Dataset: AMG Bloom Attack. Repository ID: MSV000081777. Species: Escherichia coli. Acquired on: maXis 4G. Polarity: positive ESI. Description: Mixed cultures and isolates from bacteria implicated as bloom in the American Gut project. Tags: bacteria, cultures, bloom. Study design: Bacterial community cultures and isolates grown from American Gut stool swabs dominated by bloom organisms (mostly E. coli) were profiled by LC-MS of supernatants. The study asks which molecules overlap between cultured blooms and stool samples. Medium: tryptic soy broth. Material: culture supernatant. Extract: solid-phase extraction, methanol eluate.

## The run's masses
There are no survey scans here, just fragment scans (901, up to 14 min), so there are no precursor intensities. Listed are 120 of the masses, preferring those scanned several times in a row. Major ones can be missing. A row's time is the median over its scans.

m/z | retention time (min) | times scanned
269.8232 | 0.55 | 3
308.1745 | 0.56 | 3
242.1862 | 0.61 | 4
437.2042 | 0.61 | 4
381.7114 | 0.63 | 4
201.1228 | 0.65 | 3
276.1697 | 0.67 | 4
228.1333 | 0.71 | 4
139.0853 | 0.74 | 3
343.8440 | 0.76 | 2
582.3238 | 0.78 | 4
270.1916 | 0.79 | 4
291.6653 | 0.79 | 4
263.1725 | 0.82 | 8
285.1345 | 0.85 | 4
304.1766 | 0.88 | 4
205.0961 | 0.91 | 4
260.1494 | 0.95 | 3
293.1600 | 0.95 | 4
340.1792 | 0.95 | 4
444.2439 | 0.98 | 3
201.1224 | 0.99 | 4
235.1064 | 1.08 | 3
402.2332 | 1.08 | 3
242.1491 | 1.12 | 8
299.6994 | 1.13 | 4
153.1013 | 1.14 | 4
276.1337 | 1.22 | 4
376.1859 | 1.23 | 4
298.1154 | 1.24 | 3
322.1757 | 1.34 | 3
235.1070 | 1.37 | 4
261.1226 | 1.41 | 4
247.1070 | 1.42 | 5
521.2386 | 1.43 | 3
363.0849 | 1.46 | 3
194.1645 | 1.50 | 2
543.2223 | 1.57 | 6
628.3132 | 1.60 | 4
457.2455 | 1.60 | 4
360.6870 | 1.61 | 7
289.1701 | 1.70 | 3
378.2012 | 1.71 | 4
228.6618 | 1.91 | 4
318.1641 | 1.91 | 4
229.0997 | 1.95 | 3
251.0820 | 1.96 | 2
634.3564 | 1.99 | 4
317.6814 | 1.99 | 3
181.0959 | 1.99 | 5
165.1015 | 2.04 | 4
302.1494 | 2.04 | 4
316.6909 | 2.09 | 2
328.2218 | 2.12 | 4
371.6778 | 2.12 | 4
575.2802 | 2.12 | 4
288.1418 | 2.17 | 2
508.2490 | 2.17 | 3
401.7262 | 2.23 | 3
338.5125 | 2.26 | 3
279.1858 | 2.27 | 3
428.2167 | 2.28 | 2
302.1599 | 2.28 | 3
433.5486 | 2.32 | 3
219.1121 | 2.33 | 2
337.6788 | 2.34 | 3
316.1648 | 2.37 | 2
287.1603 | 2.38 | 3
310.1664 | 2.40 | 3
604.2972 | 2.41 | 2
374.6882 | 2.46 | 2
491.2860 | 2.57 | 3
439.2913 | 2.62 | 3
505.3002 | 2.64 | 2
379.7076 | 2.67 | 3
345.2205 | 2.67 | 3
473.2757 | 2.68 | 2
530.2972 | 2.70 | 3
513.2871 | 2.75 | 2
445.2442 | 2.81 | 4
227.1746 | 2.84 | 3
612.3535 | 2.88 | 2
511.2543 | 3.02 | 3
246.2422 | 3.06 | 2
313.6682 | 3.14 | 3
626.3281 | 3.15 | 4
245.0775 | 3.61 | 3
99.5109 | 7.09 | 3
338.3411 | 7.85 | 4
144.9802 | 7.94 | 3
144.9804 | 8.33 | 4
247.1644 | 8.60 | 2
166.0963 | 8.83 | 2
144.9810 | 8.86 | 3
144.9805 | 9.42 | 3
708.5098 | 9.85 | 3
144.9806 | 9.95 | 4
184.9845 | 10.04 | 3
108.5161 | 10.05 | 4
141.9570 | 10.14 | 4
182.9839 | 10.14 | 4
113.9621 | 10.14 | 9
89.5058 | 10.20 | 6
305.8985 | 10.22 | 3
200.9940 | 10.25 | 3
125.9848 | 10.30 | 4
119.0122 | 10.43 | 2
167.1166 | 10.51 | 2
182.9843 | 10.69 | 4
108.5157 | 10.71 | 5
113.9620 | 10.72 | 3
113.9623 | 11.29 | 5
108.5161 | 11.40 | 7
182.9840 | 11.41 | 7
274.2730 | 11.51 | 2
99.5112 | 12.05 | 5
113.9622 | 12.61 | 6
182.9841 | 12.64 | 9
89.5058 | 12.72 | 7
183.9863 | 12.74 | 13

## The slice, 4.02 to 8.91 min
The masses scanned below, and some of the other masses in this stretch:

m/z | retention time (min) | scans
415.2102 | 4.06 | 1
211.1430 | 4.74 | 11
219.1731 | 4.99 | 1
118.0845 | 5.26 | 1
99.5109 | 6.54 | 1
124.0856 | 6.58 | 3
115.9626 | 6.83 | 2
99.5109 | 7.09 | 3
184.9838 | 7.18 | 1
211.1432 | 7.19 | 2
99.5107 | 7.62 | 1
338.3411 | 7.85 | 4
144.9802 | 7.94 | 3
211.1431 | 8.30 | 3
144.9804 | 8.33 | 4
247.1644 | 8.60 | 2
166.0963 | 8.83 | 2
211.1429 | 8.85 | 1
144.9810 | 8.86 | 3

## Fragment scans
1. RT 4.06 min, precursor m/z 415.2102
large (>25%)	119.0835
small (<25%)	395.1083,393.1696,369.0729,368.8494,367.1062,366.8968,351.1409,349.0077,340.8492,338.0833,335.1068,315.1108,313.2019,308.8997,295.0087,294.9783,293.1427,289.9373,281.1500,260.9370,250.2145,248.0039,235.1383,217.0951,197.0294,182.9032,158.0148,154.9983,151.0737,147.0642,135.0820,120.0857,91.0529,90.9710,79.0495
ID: The ion is C24H31O6+. A better scan would help confirm this. Some main peaks are unassigned, so the spectrum may be mixed.

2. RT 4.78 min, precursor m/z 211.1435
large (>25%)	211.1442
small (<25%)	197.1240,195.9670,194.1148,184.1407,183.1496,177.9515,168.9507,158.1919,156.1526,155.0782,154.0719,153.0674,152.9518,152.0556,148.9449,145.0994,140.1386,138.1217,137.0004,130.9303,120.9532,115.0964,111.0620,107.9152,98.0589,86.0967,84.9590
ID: C11H19N2O2+; most likely C11H18N2O2 as [M+H]+. No structure assigned.

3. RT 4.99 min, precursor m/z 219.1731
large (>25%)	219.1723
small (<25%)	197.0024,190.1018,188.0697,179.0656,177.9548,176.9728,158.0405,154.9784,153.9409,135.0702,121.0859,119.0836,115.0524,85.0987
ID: Best ion formula, uncertain: C15H23O+. A better scan would help confirm this.

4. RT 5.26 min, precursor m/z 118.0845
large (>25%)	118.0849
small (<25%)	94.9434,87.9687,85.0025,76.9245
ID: Likely inorganic or metal-containing ion. A better scan would help confirm this. Confidence 0.75.

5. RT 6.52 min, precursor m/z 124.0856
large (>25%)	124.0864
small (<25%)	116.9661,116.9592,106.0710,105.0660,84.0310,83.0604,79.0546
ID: The ion is C6H10N3+. A better scan would help confirm this.

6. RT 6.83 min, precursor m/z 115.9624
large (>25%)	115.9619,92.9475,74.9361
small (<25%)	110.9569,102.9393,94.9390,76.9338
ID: Likely inorganic or metal-containing ion. Confidence 0.80.

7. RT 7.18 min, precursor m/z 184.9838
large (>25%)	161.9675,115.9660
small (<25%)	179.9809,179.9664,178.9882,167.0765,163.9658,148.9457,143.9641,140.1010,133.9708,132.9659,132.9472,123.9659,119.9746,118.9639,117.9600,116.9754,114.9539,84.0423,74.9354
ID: Likely inorganic or metal-containing ion. A better scan would help confirm this. Confidence 0.75.

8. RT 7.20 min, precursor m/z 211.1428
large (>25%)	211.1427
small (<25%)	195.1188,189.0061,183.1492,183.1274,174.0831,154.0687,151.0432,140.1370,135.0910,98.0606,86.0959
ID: The ion is C11H19N2O2+. Confidence 0.93. Class: Carboxylic acids and derivatives. A better scan would help confirm this.
Possible structures for C11H18N2O2 [M+H]+ (probability): Cyclo(proline-leucine), CC(C)CC1NC(=O)C2CCCN2C1=O: 21% | not listed: 79%
Peak formulas, by exact mass: 86.0959 C5H12N+ | 98.0606 C5H8NO+ | 135.0910 C8H11N2+ loss of C3H8O2 | 183.1492 C10H19N2O+ loss of CO | 211.1427 C11H19N2O2+ precursor

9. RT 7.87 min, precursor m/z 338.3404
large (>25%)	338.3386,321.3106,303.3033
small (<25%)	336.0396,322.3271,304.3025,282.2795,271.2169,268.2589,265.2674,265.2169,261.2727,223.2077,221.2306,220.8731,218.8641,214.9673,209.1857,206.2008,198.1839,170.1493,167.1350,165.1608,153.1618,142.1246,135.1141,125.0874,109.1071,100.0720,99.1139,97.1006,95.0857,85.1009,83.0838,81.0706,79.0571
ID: Best ion formula, uncertain: C22H44NO+.

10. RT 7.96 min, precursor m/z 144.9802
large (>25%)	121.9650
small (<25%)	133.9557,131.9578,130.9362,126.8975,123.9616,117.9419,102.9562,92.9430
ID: Likely inorganic or metal-containing ion. Confidence 0.80.

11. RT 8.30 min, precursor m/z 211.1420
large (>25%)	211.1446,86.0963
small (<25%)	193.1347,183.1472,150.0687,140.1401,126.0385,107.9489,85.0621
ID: C11H19N2O2+; most likely C11H18N2O2 as [M+H]+. No structure assigned. A better scan would help confirm this. Confidence 0.73.
Possible structures for C11H18N2O2 [M+H]+ (probability): Cyclo(proline-leucine), CC(C)CC1NC(=O)C2CCCN2C1=O: 37% | CCCCC1NC(=O)C2CCCN2C1=O: 5% | not listed: 58%
Peak formulas, by exact mass: 86.0963 C5H12N+ | 183.1472 C10H19N2O+ loss of CO | 193.1347 C11H17N2O+ loss of H2O | 211.1446 C11H19N2O2+ precursor

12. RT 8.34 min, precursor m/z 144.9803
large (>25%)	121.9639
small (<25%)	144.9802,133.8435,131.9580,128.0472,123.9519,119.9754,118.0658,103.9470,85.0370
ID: Best ion formula, uncertain: C2H7ClO3P+. A better scan would help confirm this. Some main peaks are unassigned, so the spectrum may be mixed.

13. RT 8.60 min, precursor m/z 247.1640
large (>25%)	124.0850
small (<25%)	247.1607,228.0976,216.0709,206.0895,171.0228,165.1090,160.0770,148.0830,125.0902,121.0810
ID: The ion is C12H19N6+. A better scan would help confirm this. Confidence 0.90.
Peak formulas, by exact mass: 124.0850 C6H10N3+

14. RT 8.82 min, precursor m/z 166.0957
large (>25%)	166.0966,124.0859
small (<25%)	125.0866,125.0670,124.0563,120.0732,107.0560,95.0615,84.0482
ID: Best ion formula, uncertain: C8H12N3O+. A better scan would help confirm this.

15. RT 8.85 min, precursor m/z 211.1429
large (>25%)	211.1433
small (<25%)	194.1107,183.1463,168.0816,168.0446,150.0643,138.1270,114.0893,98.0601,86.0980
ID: [M+H]+ of C11H18N2O2; a weak lead is Cyclo(proline-leucine), CC(C)CC1NC(=O)C2CCCN2C1=O or something close to it.

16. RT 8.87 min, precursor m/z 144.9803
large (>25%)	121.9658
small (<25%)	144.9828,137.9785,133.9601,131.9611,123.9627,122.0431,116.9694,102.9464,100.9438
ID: Likely inorganic or metal-containing ion. Confidence 0.80.

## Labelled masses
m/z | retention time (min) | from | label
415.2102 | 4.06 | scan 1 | probably C24H31O6+ (the spectrum may be mixed)
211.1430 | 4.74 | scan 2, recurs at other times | probably C11H18N2O2 [M+H]+ (perhaps background, or a peak's tail)
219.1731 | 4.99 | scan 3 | tentatively C15H23O+
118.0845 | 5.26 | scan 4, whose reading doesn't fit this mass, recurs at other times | unknown (perhaps background, or a peak's tail)
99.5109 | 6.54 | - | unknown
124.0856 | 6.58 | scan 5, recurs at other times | probably C6H10N3+ (perhaps background, or a peak's tail)
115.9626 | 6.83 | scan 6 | probably an inorganic or metal-containing ion
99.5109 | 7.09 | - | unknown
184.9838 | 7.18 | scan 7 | probably an inorganic or metal-containing ion
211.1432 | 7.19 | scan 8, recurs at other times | probably C11H19N2O2+ (perhaps background, or a peak's tail)
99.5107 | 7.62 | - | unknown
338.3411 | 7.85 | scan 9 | tentatively C22H44NO+
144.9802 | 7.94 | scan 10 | probably an inorganic or metal-containing ion
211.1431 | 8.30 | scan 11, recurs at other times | probably C11H18N2O2 [M+H]+ (perhaps background, or a peak's tail)
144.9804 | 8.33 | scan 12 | tentatively C2H7ClO3P+ (the spectrum may be mixed)
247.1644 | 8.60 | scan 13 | probably C12H19N6+
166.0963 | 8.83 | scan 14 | tentatively C8H12N3O+
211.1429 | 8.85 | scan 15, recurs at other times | tentatively Cyclo(proline-leucine) or an isomer, C11H18N2O2 [M+H]+ (perhaps background, or a peak's tail)
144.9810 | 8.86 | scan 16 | probably an inorganic or metal-containing ion